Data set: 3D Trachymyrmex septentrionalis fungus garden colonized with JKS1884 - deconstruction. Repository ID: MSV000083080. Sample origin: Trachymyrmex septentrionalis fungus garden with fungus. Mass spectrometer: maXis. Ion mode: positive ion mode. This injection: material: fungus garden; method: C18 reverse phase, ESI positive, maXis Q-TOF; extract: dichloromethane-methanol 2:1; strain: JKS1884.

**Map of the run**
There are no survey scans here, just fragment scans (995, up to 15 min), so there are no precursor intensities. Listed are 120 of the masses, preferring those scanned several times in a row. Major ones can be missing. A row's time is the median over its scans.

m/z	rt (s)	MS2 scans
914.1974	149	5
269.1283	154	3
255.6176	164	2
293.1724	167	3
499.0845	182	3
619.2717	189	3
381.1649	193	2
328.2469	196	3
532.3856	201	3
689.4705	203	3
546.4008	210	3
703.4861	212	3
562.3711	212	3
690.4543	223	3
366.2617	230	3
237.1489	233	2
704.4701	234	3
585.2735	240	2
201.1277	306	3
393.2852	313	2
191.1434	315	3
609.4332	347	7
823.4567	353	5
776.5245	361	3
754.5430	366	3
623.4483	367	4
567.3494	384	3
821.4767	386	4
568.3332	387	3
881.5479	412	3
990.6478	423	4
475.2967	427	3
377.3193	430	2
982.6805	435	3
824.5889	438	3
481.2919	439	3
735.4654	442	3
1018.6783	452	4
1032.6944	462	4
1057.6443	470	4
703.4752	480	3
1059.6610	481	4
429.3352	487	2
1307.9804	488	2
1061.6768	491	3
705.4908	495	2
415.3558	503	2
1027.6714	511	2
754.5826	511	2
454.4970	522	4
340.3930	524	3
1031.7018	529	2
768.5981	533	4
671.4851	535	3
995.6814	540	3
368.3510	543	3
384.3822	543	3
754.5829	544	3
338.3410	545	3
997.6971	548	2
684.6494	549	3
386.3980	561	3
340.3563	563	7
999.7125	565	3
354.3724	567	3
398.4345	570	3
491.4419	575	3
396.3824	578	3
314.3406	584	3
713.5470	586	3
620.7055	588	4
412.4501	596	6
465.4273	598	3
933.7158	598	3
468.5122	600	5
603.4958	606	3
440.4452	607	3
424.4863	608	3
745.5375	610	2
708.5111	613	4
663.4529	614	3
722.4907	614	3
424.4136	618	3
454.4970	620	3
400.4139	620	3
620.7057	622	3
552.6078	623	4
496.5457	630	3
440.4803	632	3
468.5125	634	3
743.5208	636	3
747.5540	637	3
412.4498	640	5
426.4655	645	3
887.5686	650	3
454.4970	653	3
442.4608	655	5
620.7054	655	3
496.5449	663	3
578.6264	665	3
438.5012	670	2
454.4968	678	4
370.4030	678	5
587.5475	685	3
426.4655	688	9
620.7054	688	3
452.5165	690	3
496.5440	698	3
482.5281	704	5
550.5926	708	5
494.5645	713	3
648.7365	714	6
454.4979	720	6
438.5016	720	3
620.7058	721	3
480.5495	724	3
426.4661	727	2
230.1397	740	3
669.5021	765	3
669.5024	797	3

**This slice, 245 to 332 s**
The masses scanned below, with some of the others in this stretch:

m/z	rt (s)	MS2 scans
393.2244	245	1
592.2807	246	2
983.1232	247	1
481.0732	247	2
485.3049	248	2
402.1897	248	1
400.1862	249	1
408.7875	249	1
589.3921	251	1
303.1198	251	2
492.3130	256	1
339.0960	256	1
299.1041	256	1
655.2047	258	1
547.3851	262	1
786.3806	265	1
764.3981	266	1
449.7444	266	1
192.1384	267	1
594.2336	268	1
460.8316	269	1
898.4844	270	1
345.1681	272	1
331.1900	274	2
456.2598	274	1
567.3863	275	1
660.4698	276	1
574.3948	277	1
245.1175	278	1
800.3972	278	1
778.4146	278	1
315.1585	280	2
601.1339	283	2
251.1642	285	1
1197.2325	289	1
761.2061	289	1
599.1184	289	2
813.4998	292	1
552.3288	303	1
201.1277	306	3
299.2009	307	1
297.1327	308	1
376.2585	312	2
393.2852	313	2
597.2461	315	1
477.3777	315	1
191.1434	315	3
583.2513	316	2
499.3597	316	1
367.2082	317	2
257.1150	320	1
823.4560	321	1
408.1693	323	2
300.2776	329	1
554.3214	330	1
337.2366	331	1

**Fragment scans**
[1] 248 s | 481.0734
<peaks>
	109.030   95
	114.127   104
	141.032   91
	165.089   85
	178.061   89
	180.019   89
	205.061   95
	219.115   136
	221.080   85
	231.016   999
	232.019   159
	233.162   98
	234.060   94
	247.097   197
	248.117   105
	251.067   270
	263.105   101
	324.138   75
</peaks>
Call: Ion C20H21N2O8S2+, likely [M+H]+ of C20H20N2O8S2; structure open. A better scan would help confirm this.
Peaks: m/z 205.061 C10H9N2O3+; m/z 221.080 C12H13O4+; m/z 234.060 C12H12NO2S+; m/z 247.097 C14H15O4+; m/z 248.117 C13H16N2O3+•
Possible structures for C20H20N2O8S2 [M+H]+ (probability): 0.13 Gliovirin, COc1ccc(C2SSC34CC56OC5C=CC(O)C6ON3C(=O)C2NC4=O)c(O)c1OC; 0.04 COc1ccc(C2SC3NC(=O)C4(CC56OC5C=CC(O)C6ON4C3=O)S2)c(O)c1OC; 0.83 other

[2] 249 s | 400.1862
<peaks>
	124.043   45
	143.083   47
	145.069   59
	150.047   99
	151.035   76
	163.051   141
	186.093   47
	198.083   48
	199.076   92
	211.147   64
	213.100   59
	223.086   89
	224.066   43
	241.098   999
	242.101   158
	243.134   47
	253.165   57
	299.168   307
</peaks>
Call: Ion C21H26N3O5+, likely [M+H]+ of C21H25N3O5; structure open. Likely class: Carboxylic acids and derivatives.
Peaks: m/z 151.035 C3H7N2O5+; m/z 163.051 C8H7N2O2+; m/z 186.093 C12H12NO+; m/z 199.076 C13H11O2+; m/z 223.086 C14H11N2O+; m/z 241.098 C14H13N2O2+; m/z 243.134 C11H19N2O4+

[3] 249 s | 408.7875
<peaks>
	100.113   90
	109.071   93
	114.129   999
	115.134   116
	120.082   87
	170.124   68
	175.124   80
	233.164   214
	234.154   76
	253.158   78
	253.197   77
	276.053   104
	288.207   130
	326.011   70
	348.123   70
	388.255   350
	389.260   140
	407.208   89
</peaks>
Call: Not annotated.

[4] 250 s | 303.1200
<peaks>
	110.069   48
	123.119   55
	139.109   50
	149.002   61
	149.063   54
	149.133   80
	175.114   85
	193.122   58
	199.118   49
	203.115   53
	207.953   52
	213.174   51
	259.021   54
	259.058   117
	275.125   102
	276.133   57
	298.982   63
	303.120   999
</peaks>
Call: The ion is C15H20NaO5+.

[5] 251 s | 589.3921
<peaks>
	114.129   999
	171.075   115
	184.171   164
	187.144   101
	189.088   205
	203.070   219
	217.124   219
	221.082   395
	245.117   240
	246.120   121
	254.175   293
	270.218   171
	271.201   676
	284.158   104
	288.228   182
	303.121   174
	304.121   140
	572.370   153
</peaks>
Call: Ion C27H53N6O8+, likely [M+H]+ of C27H52N6O8; structure open. A better scan would help confirm this.
Peaks: m/z 171.075 C5H9N5O2+•; m/z 184.171 C11H22NO+; m/z 187.144 C9H19N2O2+; m/z 203.070 C12H11O3+; m/z 217.124 C14H17O2+; m/z 246.120 C8H16N5O4+; m/z 254.175 C14H24NO3+; m/z 270.218 C14H28N3O2+; m/z 284.158 C8H22N5O6+; m/z 303.121 C13H15N6O3+

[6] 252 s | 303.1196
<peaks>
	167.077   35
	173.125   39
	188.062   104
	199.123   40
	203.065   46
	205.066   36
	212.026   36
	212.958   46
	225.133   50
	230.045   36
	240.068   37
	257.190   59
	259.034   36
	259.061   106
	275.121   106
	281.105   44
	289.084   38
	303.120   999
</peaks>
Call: Ion formula probably C15H20NaO5+. A better scan would help confirm this.

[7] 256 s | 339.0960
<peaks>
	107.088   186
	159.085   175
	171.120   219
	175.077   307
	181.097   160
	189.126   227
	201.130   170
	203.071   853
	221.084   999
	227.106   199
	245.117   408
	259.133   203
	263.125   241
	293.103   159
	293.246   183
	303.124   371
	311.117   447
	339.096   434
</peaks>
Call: The ion is C15H21ClNaO5+. A better scan would help confirm this. Some main peaks are unassigned, so the spectrum may be mixed.

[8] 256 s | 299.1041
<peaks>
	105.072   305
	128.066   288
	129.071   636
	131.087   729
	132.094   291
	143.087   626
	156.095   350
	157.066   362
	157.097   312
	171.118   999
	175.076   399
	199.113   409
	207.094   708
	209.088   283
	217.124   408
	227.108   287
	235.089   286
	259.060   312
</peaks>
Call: Ion formula probably C15H20ClO4+.
Peaks: m/z 129.071 C10H9+; m/z 131.087 C10H11+; m/z 132.094 C10H12+•; m/z 156.095 C12H12+•; m/z 171.118 C13H15+; m/z 175.076 C11H11O2+; m/z 199.113 C14H15O+; m/z 207.094 C13H16Cl+ (loss of C2H4O4); m/z 217.124 C14H17O2+ (loss of CH3ClO2); m/z 235.089 C14H16ClO+ (loss of CH2O2 + H2O)
Possible structures (probability): 0.29 Heptelidic acid chlorohydrin, CC(C)C1CCC(O)(CCl)C2C(=O)OCC(C(=O)O)=CC12 as [M+H-H2O]+; 0.03 CC(C)C1CC=C(CCl)C2C(=O)OCC(C(=O)O)=CC21 as [M+H]+ (in silico); 0.68 other

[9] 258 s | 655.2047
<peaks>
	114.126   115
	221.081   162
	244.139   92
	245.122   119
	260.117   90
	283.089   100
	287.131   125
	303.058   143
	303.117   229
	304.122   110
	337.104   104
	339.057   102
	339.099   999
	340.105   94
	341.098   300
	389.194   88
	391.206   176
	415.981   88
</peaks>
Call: Ion formula probably C30H42Cl2NaO10+. A better scan would help confirm this.
Peaks: m/z 221.081 C12H13O4+; m/z 283.089 C18H16ClO+; m/z 303.058 C20H12ClO+; m/z 303.117 C24H15+

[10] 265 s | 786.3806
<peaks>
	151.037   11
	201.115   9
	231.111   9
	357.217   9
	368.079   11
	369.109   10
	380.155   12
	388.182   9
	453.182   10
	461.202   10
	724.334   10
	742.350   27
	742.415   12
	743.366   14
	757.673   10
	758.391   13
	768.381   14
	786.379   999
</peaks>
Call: Ion formula probably C39H53N7NaO9+. A better scan would help confirm this.
Peaks: m/z 201.115 C13H15NO+•; m/z 231.111 C11H16N2NaO2+; m/z 453.182 C28H25N2O4+; m/z 724.334 C38H47N5NaO8+ (loss of CH6N2O); m/z 786.379 C39H53N7NaO9+ precursor
Possible structures for C39H53N7O9 [M+Na]+ (probability): 0.10 Talaromin A, CCC(C)C1NC(=O)C(C)NC(=O)C(C(C)O)NC(=O)C(Cc2ccc(O)cc2)NC(=O)C(C(C)C)NC(=O)c2ccccc2NC(=O)C2CCCN2C1=O; 0.90 other

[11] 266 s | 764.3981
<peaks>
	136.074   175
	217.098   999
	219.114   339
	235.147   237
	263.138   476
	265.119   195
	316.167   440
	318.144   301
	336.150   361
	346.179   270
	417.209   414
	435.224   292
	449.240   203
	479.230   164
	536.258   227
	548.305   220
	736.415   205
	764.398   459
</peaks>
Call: [M+H]+ of C39H53N7O9; a weak lead is Talaromin A, CCC(C)C1NC(=O)C(C)NC(=O)C(C(C)O)NC(=O)C(Cc2ccc(O)cc2)NC(=O)C(C(C)C)NC(=O)c2ccccc2NC(=O)C2CCCN2C1=O or something close to it. Likely class: Carboxylic acids and derivatives.
Peaks: m/z 136.074 C6H8N4+•; m/z 217.098 C12H13N2O2+; m/z 219.114 C12H15N2O2+; m/z 435.224 C21H31N4O6+; m/z 449.240 C22H33N4O6+; m/z 764.398 C39H54N7O9+ precursor
Possible structures for C39H53N7O9 [M+H]+ (probability): 0.19 Talaromin A, CCC(C)C1NC(=O)C(C)NC(=O)C(C(C)O)NC(=O)C(Cc2ccc(O)cc2)NC(=O)C(C(C)C)NC(=O)c2ccccc2NC(=O)C2CCCN2C1=O; 0.81 other

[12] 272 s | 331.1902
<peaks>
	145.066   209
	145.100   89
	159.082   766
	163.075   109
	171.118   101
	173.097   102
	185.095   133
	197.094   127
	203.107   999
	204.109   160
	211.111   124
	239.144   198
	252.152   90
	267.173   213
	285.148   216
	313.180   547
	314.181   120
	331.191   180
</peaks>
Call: Likely 15-Hydroxy-7-oxodehydroabietic acid, CC(C)(O)c1ccc2c(c1)C(=O)CC1C(C)(C(=O)O)CCCC21C or a close isomer (C20H26O4, [M+H]+). Likely class: Prenol lipids.
Peaks: m/z 159.082 C11H11O+; m/z 163.075 C10H11O2+; m/z 171.118 C13H15+; m/z 173.097 C12H13O+; m/z 203.107 C13H15O2+; m/z 239.144 C17H19O+ (loss of C3H8O3); m/z 285.148 C18H21O3+ (loss of C2H6O); m/z 313.180 C20H25O3+ (loss of H2O); m/z 331.191 C20H27O4+ precursor
Possible structures for C20H26O4 [M+H]+ (probability): 0.47 15-Hydroxy-7-oxodehydroabietic acid, CC(C)(O)c1ccc2c(c1)C(=O)CC1C(C)(C(=O)O)CCCC21C; 0.03 CC(CO)c1ccc2c(c1)C(=O)CC1C(C)(C(=O)O)CCCC21C (in silico); 0.50 other

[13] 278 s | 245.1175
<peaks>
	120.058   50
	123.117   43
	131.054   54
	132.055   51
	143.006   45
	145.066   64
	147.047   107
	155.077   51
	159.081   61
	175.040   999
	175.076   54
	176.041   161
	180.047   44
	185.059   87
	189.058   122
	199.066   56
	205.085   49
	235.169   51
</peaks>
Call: Ion formula probably C15H17O3+.

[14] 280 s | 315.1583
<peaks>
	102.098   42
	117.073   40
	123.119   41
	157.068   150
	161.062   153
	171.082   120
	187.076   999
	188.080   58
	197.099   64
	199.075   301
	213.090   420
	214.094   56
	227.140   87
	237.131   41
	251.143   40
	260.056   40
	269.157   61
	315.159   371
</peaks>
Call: Ion formula probably C19H23O4+. A better scan would help confirm this.
Peaks: m/z 187.076 C12H11O2+; m/z 199.075 C13H11O2+; m/z 315.159 C19H23O4+ precursor

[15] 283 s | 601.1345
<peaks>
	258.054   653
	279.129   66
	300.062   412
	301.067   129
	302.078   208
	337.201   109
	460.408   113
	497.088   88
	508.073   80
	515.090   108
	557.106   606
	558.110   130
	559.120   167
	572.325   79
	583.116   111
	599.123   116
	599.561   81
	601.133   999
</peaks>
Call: [M+H]+ of C32H24O12; best candidate, uncertain: CC(=O)Cc1cc(=O)c2c(O)c3c(O)cc(O)c(-c4c(O)cc(O)c5c(O)c6c(=O)cc(CC(C)O)oc6cc45)c3cc2o1. Likely class: Naphthopyrans.
Peaks: m/z 258.054 C14H10O5+•; m/z 300.062 C16H12O6+•; m/z 302.078 C16H14O6+•; m/z 497.088 C28H17O9+; m/z 557.106 C30H21O11+ (loss of C2H4O); m/z 601.133 C32H25O12+ precursor
Possible structures for C32H24O12 [M+H]+ (probability): 0.66 CC(=O)Cc1cc(=O)c2c(O)c3c(O)cc(O)c(-c4c(O)cc(O)c5c(O)c6c(=O)cc(CC(C)O)oc6cc45)c3cc2o1; 0.34 other

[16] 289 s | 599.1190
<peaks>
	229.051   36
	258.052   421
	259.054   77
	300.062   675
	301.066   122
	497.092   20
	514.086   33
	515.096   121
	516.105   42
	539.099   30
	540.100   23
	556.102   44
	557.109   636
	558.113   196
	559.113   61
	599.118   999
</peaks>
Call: Ion formula probably C32H23O12+. Likely class: Naphthopyrans.
Peaks: m/z 229.051 C13H9O4+; m/z 258.052 C14H10O5+•; m/z 300.062 C16H12O6+•; m/z 515.096 C28H19O10+ (loss of C4H4O2); m/z 539.099 C30H19O10+ (loss of C2H4O2); m/z 557.109 C30H21O11+ (loss of C2H2O); m/z 599.118 C32H23O12+ precursor

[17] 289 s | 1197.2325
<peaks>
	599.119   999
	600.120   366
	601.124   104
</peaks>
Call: Ion formula probably C64H45O24+. Another ion of the same compound would help confirm this. Some main peaks are unassigned, so the spectrum may be mixed.

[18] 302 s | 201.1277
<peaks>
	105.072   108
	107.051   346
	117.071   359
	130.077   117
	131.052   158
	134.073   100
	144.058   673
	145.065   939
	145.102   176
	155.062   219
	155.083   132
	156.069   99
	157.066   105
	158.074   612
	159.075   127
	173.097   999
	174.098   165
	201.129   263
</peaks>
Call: The ion is C14H17O+.
Peaks: m/z 117.071 C9H9+ (loss of C5H8O); m/z 144.058 C10H8O+•; m/z 145.065 C10H9O+ (loss of C4H8); m/z 145.102 C11H13+ (loss of C3H4O); m/z 157.066 C11H9O+ (loss of C3H8); m/z 173.097 C12H13O+ (loss of C2H4); m/z 201.129 C14H17O+ precursor

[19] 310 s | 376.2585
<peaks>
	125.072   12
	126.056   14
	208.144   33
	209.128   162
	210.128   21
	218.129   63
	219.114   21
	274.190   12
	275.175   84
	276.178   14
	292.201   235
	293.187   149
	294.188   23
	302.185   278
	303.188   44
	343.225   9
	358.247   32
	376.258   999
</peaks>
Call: The ion is C21H34N3O3+. Likely class: Benzene and substituted derivatives.
Peaks: m/z 126.056 C6H8NO2+; m/z 208.144 C11H18N3O+; m/z 209.128 C11H17N2O2+; m/z 218.129 C12H16N3O+; m/z 219.114 C12H15N2O2+; m/z 275.175 C16H23N2O2+; m/z 292.201 C16H26N3O2+ (loss of C5H8O); m/z 293.187 C16H25N2O3+ (loss of C5H9N); m/z 302.185 C17H24N3O2+ (loss of C4H10O); m/z 376.258 C21H34N3O3+ precursor

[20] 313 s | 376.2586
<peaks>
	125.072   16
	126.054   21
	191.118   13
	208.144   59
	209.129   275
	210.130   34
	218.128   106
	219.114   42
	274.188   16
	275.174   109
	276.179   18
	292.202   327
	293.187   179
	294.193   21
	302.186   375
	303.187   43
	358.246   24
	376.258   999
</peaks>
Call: The ion is C21H34N3O3+. Likely class: Benzene and substituted derivatives.
Peaks: m/z 125.072 C6H9N2O+; m/z 208.144 C11H18N3O+; m/z 209.129 C11H17N2O2+; m/z 218.128 C12H16N3O+; m/z 219.114 C12H15N2O2+; m/z 292.202 C16H26N3O2+ (loss of C5H8O); m/z 293.187 C16H25N2O3+ (loss of C5H9N); m/z 302.186 C17H24N3O2+ (loss of C4H10O); m/z 376.258 C21H34N3O3+ precursor

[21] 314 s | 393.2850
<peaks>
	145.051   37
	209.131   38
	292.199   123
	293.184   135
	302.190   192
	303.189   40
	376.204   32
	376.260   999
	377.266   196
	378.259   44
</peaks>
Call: Ion formula probably C21H37N4O3+. Another ion of the same compound would help confirm this.
Peaks: m/z 302.190 C19H26O3+•; m/z 376.260 C21H34N3O3+ (loss of NH3)

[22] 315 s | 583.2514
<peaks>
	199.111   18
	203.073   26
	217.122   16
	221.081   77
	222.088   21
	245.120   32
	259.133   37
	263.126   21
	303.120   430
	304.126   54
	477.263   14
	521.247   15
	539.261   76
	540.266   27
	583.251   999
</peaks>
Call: The ion is C30H40NaO10+. Likely class: Prenol lipids.
Peaks: m/z 199.111 C14H15O+; m/z 221.081 C12H13O4+; m/z 259.133 C16H19O3+; m/z 263.126 C13H20NaO4+; m/z 303.120 C15H20NaO5+; m/z 539.261 C29H40NaO8+ (loss of CO2); m/z 583.251 C30H40NaO10+ precursor

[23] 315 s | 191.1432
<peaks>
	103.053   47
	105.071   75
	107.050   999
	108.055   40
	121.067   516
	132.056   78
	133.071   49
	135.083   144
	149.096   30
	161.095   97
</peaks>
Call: The ion is C13H19O+. A better scan would help confirm this.

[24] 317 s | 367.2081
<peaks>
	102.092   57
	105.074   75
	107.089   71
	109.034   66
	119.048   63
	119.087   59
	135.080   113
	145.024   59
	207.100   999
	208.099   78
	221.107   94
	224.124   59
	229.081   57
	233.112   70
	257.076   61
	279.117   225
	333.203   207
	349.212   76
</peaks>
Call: Ion formula probably C18H32NaO6+. A better scan would help confirm this.
Peaks: m/z 207.100 C10H16NaO3+

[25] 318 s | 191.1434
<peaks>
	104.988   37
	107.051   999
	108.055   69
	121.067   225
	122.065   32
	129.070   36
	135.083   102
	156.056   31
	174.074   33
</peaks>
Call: Ion formula probably C13H19O+. This spectrum alone may not be enough to confirm it. Some main peaks are unassigned, so the spectrum may be mixed.

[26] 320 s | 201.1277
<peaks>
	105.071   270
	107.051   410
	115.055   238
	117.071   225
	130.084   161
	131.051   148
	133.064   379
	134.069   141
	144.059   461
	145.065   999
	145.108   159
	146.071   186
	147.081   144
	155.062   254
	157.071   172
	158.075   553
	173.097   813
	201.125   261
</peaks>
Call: Ion formula probably C14H17O+. This spectrum alone may not be enough to confirm it. Some main peaks are unassigned, so the spectrum may be mixed.

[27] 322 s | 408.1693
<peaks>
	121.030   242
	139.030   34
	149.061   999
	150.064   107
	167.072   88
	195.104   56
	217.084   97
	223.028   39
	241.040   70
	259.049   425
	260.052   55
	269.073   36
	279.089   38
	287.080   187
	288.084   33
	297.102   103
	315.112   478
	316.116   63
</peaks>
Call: No confident match or formula.

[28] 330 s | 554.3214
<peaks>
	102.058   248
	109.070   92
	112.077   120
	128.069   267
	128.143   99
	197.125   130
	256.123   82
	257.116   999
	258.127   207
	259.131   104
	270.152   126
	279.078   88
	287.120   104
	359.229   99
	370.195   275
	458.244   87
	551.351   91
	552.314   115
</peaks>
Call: Small ions: 128.143 C8H18N+, 112.077 C6H10NO+.

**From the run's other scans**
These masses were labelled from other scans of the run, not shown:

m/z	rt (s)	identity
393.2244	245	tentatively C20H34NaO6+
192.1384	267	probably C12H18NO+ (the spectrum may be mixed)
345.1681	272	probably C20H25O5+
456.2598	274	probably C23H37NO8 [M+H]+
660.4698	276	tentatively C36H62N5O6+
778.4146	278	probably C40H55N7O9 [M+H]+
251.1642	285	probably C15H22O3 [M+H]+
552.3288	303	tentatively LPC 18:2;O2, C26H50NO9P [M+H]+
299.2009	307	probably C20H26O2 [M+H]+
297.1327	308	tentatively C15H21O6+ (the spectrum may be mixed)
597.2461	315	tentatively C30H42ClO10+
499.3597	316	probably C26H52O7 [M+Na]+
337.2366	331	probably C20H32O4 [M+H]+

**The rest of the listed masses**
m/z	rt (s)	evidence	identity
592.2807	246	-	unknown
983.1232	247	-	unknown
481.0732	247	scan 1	probably C20H20N2O8S2 [M+H]+
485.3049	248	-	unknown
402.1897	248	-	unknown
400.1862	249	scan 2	probably C21H25N3O5 [M+H]+
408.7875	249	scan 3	unknown
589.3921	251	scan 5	probably C27H52N6O8 [M+H]+
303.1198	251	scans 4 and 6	probably C15H20NaO5+
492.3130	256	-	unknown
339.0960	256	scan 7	probably C15H21ClNaO5+ (the spectrum may be mixed)
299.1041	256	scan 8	tentatively C15H20ClO4+
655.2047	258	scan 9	tentatively C30H42Cl2NaO10+
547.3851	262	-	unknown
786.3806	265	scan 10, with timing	probably [M+Na]+ of the molecule that gives 764.3981 (tentatively Talaromin A or an isomer)
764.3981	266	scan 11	tentatively Talaromin A or an isomer, C39H53N7O9 [M+H]+
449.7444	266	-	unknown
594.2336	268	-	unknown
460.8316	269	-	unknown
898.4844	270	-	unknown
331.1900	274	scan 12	likely 15-Hydroxy-7-oxodehydroabietic acid or an isomer, C20H26O4 [M+H]+
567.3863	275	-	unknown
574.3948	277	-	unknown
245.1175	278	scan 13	tentatively C15H17O3+
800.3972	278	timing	probably [M+Na]+ of the molecule that gives 778.4146 (C40H55N7O9)
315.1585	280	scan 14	tentatively C19H23O4+
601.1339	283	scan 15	tentatively CC(=O)Cc1cc(=O)c2c(O)c3c(O)cc(O)c(-c4c(O)cc(O)c5c(O)c6c(=O)cc(CC(C)O)oc6cc45)c3cc2o1, C32H24O12 [M+H]+
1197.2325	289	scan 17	tentatively C64H45O24+ (the spectrum may be mixed)
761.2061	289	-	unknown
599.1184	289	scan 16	tentatively C32H23O12+
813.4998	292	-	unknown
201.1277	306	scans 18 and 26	C14H17O+
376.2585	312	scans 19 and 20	C21H34N3O3+
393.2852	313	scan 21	tentatively C21H37N4O3+
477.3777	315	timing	probably [M+H]+ of the molecule that gives 499.3597 (C26H52O7)
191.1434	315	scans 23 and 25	probably C13H19O+
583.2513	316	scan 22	C30H40NaO10+
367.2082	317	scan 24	tentatively C18H32NaO6+
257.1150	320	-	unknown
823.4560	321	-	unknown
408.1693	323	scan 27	unknown
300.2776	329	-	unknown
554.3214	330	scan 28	unknown

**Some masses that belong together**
- At 266 s, 2 masses probably come from one molecule, tentatively Talaromin A or an isomer (C39H53N7O9): 764.3981 [M+H]+ and 786.3806 [M+Na]+.
- At 278 s, 2 masses probably come from one molecule, C40H55N7O9: 778.4146 [M+H]+ and 800.3972 [M+Na]+.
- At 316 s, 2 masses probably come from one molecule, C26H52O7: 499.3597 [M+Na]+ and 477.3777 [M+H]+.